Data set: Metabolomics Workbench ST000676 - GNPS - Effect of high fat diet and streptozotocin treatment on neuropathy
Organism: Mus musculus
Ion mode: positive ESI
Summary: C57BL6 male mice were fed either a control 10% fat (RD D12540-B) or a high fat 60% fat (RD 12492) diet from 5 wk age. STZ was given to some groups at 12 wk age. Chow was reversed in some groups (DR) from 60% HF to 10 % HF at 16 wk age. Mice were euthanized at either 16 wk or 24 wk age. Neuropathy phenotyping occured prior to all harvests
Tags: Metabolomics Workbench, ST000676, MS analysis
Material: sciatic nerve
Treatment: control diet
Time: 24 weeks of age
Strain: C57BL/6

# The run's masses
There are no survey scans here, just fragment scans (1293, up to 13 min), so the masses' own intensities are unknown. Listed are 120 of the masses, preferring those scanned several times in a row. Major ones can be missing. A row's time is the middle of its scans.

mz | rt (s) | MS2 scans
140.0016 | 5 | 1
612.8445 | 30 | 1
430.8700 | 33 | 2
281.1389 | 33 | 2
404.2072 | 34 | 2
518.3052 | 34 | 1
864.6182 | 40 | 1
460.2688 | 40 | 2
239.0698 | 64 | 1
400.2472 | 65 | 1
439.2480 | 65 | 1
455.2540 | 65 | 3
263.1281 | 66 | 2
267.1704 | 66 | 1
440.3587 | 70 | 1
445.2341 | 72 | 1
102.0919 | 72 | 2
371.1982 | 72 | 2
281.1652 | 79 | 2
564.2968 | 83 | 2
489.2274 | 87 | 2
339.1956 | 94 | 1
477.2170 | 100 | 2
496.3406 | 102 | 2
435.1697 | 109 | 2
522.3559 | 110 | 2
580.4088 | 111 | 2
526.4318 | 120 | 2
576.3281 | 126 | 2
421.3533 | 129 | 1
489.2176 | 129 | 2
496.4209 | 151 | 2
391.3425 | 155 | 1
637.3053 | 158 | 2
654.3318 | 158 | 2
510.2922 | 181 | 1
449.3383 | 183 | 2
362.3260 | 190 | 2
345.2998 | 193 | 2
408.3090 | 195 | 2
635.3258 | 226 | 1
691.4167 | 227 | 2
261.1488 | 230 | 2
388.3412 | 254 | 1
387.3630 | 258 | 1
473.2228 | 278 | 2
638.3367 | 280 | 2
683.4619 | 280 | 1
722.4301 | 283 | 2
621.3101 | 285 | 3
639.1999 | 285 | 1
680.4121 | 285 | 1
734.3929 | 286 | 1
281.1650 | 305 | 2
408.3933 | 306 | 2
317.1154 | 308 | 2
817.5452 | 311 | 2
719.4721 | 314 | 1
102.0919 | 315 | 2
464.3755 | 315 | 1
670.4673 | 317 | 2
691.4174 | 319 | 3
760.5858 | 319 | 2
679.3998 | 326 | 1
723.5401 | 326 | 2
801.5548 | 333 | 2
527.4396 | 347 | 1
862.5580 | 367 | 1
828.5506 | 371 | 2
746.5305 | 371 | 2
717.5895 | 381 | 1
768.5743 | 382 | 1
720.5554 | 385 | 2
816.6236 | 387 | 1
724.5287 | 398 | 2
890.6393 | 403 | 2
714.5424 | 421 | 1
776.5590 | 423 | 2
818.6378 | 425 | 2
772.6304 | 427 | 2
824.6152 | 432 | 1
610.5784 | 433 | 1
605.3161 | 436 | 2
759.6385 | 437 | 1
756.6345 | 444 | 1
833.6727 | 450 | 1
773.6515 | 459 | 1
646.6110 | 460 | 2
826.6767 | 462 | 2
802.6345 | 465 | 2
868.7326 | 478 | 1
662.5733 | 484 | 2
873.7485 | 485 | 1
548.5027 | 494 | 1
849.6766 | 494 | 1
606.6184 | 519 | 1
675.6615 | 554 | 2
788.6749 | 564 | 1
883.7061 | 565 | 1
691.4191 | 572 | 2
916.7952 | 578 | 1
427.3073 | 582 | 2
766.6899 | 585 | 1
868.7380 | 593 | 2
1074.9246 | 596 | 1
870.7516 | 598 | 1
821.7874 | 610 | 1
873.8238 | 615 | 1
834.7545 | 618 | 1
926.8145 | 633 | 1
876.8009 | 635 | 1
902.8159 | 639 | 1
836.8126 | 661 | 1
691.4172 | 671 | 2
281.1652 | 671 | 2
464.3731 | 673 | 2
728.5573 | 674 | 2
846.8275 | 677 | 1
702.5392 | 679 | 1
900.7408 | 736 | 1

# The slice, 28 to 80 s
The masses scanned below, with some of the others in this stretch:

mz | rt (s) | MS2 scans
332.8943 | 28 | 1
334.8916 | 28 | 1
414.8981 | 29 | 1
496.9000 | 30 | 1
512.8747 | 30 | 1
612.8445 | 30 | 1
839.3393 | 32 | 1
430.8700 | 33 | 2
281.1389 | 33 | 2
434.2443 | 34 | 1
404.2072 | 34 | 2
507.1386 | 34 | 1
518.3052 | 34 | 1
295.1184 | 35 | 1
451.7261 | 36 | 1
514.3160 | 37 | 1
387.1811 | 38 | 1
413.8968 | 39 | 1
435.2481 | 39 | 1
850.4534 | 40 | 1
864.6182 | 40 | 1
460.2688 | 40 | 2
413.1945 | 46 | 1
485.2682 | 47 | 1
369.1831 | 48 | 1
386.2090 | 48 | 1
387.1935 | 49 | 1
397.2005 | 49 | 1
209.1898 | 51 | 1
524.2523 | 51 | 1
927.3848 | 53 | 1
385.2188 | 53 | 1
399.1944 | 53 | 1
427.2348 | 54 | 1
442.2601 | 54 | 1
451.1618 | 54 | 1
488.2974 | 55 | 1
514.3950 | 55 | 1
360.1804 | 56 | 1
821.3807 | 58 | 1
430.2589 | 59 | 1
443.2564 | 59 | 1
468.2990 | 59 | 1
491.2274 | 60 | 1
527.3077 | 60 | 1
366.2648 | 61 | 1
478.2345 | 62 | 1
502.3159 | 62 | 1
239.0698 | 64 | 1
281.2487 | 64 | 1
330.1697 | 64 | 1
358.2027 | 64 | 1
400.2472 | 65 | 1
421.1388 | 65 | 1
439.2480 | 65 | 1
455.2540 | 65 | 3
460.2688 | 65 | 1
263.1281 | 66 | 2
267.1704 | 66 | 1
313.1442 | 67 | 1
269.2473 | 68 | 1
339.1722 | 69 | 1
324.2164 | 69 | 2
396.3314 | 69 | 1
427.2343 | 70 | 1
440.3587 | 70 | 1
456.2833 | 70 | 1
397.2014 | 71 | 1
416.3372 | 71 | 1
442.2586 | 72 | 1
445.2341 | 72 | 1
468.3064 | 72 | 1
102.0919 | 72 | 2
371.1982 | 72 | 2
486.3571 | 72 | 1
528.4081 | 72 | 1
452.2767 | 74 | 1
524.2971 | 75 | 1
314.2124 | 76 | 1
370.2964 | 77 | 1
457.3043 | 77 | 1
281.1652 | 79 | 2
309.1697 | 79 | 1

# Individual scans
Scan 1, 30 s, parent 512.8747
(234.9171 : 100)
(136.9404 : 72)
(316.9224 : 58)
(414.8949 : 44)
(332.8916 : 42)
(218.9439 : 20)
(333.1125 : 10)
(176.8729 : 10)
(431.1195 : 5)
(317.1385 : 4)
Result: Reads as inorganic or metal-containing ion. (p = 0.80)

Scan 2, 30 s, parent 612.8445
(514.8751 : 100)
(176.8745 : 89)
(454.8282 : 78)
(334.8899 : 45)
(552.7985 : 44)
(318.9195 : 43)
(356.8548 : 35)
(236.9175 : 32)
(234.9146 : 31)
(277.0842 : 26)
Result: Reads as inorganic or metal-containing ion. This scan alone may not settle the call. (p = 0.71)

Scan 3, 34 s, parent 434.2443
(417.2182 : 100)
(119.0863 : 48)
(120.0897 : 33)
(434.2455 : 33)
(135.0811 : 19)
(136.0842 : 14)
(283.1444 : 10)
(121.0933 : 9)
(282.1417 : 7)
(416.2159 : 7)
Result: Ion formula probably C26H32N3O3+. This scan alone may not settle the call. (p = 0.76).
Peak assignments: 119.0863 C9H11+; 135.0811 C9H11O+; 283.1444 C17H19N2O2+; 417.2182 C26H29N2O3+; 434.2455 C26H32N3O3+ (precursor)

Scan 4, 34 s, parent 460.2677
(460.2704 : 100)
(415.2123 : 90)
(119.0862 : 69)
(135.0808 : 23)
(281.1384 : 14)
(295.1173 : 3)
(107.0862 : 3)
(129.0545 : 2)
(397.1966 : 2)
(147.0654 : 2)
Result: Ion formula probably C26H38NO6+. (p = 0.59).
Peak assignments: 119.0862 C9H11+; 135.0808 C9H11O+; 281.1384 C15H21O5+; 415.2123 C24H31O6+; 460.2704 C26H38NO6+ (precursor)

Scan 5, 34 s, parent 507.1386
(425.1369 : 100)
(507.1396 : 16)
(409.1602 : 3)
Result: Ranked ion formulas (unconfirmed): C23H29ClNaO9+, score 0.13.

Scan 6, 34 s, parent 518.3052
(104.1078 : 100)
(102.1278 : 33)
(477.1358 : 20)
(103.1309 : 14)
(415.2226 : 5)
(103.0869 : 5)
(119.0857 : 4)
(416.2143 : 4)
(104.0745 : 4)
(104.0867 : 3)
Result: Small ions: 104.1078 C5H14NO+, 102.1278 C6H16N+.

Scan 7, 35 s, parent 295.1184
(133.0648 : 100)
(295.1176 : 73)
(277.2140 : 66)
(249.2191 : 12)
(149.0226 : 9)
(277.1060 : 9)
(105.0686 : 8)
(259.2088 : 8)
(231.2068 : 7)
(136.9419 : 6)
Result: Ion formula probably C15H19O6+. This scan alone may not settle the call. (p = 0.78).
Peak assignments: 105.0686 C8H9+; 133.0648 C9H9O+; 149.0226 C8H5O3+; 277.1060 C15H17O5+; 295.1176 C15H19O6+ (precursor)

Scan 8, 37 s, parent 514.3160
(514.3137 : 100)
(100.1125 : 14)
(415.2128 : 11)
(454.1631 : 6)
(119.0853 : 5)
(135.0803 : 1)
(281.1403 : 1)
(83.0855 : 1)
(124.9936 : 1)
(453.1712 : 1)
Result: Small ions: 119.0853 C9H11+, 100.1125 C6H14N+, 83.0855 C6H11+.

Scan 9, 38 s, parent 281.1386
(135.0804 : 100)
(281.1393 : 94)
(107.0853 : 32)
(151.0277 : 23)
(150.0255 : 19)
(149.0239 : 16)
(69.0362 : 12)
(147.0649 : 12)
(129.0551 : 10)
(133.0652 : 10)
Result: C15H21O5+; most likely C15H20O5 as [M+H]+. No structure assigned. (p = 0.75).
Peak assignments: 107.0853 C8H11+; 129.0551 C6H9O3+; 133.0652 C9H9O+; 135.0804 C9H11O+; 147.0649 C6H11O4+; 149.0239 C8H5O3+; 281.1393 C15H21O5+ (precursor)

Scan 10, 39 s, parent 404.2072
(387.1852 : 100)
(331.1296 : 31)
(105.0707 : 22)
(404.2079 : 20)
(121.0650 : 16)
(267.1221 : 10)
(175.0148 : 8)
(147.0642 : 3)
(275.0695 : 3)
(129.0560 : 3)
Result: Ion formula probably C22H30NO6+.

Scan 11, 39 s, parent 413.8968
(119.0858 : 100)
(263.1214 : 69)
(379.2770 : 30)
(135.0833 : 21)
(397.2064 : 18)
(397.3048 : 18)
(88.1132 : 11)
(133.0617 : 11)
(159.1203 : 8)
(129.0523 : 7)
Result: Small ions: 119.0858 C9H11+, 88.1132 C5H14N+.

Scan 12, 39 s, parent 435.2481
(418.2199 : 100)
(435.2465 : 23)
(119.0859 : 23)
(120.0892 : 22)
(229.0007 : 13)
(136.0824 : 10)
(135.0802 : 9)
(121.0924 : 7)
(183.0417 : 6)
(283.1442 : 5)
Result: Losses from the precursor: NH3 to 418.2199. Small ions: 119.0859 C9H11+.

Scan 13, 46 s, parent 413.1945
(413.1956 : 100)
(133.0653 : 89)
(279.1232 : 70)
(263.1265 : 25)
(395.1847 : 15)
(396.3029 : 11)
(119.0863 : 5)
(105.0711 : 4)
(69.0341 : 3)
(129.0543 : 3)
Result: C24H29O6+; most likely C24H28O6 as [M+H]+. No structure assigned. (p = 0.89).
Peak assignments: 105.0711 C8H9+; 119.0863 C9H11+; 133.0653 C9H9O+; 263.1265 C15H19O4+; 279.1232 C15H19O5+; 395.1847 C24H27O5+; 413.1956 C24H29O6+ (precursor)

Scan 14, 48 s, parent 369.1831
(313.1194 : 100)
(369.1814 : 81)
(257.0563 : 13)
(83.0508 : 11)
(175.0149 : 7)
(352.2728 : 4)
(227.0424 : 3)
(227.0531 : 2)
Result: Ion formula probably C21H25N2O4+. (p = 0.73).
Peak assignments: 257.0563 C13H9N2O4+; 313.1194 C17H17N2O4+; 369.1814 C21H25N2O4+ (precursor)

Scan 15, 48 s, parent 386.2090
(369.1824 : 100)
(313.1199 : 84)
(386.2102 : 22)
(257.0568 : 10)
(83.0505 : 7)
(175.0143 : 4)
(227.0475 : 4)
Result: Ion formula probably C19H33NO5P+. (p = 0.57).
Peak assignments: 83.0505 C5H7O+; 175.0143 C6H8O4P+; 257.0568 C11H14O5P+; 313.1199 C15H22O5P+; 369.1824 C19H30O5P+; 386.2102 C19H33NO5P+ (precursor)

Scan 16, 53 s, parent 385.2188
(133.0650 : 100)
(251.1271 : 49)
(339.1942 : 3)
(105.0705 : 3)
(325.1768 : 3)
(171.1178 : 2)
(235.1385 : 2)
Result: No annotation.

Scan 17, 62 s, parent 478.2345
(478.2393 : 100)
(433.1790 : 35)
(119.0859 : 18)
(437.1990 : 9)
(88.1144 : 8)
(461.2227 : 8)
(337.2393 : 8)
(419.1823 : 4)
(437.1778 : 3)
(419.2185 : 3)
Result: Losses from the precursor: C2H7N to 433.1790. Small ions: 119.0859 C9H11+. Ranked ion formulas (unconfirmed): C25H37NO6P+, score 0.13.

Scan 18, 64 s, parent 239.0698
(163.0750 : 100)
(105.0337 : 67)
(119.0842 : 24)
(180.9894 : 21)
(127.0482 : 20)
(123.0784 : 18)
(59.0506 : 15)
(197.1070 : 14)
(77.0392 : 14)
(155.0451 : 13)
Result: Ion formula probably C15H11O3+.

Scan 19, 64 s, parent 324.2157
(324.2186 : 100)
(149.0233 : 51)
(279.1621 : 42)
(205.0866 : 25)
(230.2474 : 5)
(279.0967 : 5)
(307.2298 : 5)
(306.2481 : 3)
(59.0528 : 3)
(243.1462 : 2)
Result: Ion formula C18H30NO4+; adduct and structure open. This scan alone may not settle the call.

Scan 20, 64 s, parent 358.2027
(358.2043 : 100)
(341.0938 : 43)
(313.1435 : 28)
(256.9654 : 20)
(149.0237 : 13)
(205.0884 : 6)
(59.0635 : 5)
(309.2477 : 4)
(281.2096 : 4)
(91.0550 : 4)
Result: Losses from the precursor: C2H7N to 313.1435. Small ions: 91.0550 C7H7+.

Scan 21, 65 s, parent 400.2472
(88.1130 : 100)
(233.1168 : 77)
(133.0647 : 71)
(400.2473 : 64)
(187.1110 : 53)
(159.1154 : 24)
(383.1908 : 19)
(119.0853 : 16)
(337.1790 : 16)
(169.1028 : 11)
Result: Ion formula probably C22H35NNaO4+. This ion alone may not settle the call. (p = 0.57).
Peak assignments: 88.1130 C5H14N+; 119.0853 C9H11+; 133.0647 C9H9O+; 400.2473 C22H35NNaO4+ (precursor)

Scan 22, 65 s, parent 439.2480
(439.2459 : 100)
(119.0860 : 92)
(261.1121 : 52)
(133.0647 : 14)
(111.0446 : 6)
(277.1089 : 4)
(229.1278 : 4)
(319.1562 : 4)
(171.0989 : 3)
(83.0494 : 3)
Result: Ion formula probably C27H35O5+. (p = 0.57).
Peak assignments: 111.0446 C6H7O2+; 119.0860 C9H11+; 133.0647 C9H9O+; 261.1121 C15H17O4+; 277.1089 C15H17O5+; 439.2459 C27H35O5+ (precursor)

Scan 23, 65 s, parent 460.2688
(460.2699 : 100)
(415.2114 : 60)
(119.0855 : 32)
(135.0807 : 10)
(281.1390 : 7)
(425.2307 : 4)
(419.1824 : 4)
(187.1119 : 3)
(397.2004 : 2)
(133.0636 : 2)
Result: Ion formula probably C26H38NO6+. (p = 0.59).
Peak assignments: 119.0855 C9H11+; 133.0636 C9H9O+; 135.0807 C9H11O+; 187.1119 C13H15O+; 281.1390 C15H21O5+; 397.2004 C24H29O5+; 415.2114 C24H31O6+; 425.2307 C26H33O5+; 460.2699 C26H38NO6+ (precursor)

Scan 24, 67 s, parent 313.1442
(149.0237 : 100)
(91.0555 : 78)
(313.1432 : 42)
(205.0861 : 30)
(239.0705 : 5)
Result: [M+H]+ of C19H20O4; probably Benzyl butyl phthalate, CCCCOC(=O)c1ccccc1C(=O)OCc1ccccc1 or a near isomer. (p = 0.72).
Peak assignments: 91.0555 C7H7+; 149.0237 C8H5O3+; 205.0861 C12H13O3+; 239.0705 C15H11O3+; 313.1432 C19H21O4+ (precursor)

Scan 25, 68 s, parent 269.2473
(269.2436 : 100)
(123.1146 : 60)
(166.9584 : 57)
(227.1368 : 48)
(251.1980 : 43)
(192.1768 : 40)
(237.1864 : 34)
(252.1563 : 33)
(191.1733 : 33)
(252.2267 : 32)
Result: Ion formula probably C17H33O2+.

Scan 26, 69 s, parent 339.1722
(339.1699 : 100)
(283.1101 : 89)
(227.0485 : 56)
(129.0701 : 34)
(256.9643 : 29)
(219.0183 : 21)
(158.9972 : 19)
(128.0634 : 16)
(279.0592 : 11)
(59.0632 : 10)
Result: Ion formula probably C20H23N2O3+. (p = 0.63).
Peak assignments: 129.0701 C10H9+; 283.1101 C16H15N2O3+; 339.1699 C20H23N2O3+ (precursor)

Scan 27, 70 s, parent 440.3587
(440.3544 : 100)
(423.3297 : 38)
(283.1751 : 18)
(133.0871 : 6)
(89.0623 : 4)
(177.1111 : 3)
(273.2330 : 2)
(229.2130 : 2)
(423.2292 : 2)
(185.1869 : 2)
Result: C22H50NO7+; most likely C22H46O7 as [M+NH4]+. No structure assigned. (p = 0.87). Likely class: Organooxygen compounds. This scan alone may not settle the call.
Candidates for C22H46O7 [M+NH4]+, with the chance of each: 0.39 CCCCCCCCCCOCCOCCOCCOCCOCCOCCO; 0.04 CC(C)CCCCCCCOCCOCCOCCOCCOCCOCCO; 0.03 CCC(C)CCCCCCOCCOCCOCCOCCOCCOCCO (in silico); 0.54 something else
Peak assignments: 133.0871 C6H13O3+; 177.1111 C8H17O4+; 283.1751 C12H27O7+; 423.3297 C22H47O7+; 440.3544 C22H50NO7+ (precursor)

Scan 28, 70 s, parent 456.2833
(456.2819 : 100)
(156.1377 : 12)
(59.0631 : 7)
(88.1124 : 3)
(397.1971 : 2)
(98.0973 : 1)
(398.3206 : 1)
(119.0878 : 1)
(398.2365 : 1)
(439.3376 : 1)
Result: Small ions: 98.0973 C6H12N+, 88.1124 C5H14N+.

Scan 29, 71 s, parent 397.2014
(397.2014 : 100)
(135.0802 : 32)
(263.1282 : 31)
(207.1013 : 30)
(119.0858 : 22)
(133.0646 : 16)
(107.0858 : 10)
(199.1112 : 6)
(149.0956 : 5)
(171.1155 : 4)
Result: Ion formula probably C24H29O5+. (p = 0.58).
Candidates for C24H30O6 [M+H-H2O]+, with the chance of each: 0.10 Dimethyldibenzylidene sorbitol, Cc1ccc(C2OC3COC(c4ccc(C)c(C)c4)OC3C(C(O)CO)O2)cc1C; 0.03 Cc1cc(C)cc(C2OC3COC(c4cc(C)cc(C)c4)OC3C(C(O)CO)O2)c1; 0.87 something else
Peak assignments: 107.0858 C8H11+; 119.0858 C9H11+; 133.0646 C9H9O+; 135.0802 C9H11O+; 149.0956 C10H13O+; 171.1155 C13H15+; 199.1112 C14H15O+; 207.1013 C12H15O3+; 263.1282 C15H19O4+; 397.2014 C24H29O5+ (precursor)

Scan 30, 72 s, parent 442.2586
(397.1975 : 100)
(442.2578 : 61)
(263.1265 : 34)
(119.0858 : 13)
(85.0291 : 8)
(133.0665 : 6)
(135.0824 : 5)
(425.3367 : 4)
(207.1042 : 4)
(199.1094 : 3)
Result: Ion formula probably C26H36NO5+. This ion alone may not settle the call.

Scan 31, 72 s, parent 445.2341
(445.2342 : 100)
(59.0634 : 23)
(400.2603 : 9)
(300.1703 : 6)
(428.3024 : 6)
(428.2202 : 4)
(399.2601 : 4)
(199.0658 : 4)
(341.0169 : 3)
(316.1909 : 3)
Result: Losses from the precursor: C5H7NO3 to 316.1909.

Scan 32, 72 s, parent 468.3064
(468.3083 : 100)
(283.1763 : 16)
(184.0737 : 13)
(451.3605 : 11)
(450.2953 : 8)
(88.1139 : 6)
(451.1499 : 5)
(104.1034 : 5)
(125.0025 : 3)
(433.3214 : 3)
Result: Ion formula C22H47NO7P+; adduct and structure open. This scan alone may not settle the call.

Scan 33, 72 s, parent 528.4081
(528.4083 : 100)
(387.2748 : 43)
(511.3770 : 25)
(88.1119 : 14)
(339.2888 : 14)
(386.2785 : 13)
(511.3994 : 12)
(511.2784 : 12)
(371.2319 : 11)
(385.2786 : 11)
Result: Ion formula C26H58NO9+; adduct and structure open. This scan alone may not settle the call.

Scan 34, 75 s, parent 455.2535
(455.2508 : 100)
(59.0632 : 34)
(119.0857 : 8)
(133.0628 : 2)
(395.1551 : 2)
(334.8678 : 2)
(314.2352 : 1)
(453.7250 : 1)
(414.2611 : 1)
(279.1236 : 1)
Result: Ion formula probably C26H35N2O5+. This ion alone may not settle the call.

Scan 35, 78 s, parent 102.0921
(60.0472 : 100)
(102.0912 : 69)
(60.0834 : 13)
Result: Ion formula probably C5H12NO+.

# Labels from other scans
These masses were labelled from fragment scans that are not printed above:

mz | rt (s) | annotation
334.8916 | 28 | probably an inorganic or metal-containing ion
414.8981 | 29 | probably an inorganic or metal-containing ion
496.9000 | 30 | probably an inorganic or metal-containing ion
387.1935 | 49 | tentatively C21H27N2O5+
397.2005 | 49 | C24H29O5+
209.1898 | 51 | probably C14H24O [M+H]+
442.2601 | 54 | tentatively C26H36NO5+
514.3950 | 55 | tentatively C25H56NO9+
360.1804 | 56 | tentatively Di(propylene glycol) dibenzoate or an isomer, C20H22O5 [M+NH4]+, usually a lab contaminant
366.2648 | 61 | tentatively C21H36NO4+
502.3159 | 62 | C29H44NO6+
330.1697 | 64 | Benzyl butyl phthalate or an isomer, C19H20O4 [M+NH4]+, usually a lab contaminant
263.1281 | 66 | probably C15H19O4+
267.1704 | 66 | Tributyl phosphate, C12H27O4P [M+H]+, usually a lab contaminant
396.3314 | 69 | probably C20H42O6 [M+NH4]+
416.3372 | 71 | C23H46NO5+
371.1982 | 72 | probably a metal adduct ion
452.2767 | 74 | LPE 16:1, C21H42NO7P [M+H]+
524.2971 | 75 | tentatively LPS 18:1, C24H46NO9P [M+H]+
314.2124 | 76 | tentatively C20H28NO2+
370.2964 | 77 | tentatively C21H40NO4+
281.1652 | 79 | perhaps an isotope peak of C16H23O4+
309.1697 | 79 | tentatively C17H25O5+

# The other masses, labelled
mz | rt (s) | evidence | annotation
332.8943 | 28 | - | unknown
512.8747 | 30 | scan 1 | probably an inorganic or metal-containing ion
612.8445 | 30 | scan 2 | probably an inorganic or metal-containing ion
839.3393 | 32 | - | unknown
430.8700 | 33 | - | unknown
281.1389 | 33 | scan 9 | probably C15H20O5 [M+H]+
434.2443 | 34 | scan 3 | tentatively C26H32N3O3+
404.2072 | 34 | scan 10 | tentatively C22H30NO6+
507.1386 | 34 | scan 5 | unknown
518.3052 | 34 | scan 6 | unknown
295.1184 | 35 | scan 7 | tentatively C15H19O6+
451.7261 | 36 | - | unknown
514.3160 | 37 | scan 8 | unknown
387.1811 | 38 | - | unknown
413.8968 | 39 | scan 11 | unknown
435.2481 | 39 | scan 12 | unknown
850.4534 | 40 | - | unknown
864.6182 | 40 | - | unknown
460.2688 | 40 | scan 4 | tentatively C26H38NO6+
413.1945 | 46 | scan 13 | probably C24H28O6 [M+H]+
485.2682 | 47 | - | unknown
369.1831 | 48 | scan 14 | tentatively C21H25N2O4+
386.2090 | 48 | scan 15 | tentatively C19H33NO5P+
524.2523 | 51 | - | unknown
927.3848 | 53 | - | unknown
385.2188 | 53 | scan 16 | unknown
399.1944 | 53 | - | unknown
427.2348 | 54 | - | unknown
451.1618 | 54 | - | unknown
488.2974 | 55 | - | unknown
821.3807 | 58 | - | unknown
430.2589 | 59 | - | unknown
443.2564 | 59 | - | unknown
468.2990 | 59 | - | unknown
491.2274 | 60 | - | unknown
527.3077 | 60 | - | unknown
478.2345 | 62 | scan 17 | unknown
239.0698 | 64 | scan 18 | tentatively C15H11O3+
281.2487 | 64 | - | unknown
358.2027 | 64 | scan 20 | unknown
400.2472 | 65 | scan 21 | tentatively C22H35NNaO4+
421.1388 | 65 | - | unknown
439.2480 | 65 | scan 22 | tentatively C27H35O5+
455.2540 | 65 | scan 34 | tentatively C26H35N2O5+
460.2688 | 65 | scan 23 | tentatively C26H38NO6+
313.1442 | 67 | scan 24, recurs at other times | likely Benzyl butyl phthalate or an isomer, C19H20O4 [M+H]+, usually a lab contaminant (perhaps background, or a peak's tail)
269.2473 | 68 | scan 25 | tentatively C17H33O2+
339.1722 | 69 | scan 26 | tentatively C20H23N2O3+
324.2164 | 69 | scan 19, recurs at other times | probably C18H30NO4+ (perhaps background, or a peak's tail)
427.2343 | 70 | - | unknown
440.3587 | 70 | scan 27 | probably C22H46O7 [M+NH4]+
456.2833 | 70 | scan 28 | unknown
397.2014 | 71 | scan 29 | tentatively C24H29O5+
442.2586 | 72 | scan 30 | tentatively C26H36NO5+
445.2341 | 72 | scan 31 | unknown
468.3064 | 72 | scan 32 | probably C22H47NO7P+
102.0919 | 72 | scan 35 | tentatively C5H12NO+
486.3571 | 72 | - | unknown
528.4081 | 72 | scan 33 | probably C26H58NO9+
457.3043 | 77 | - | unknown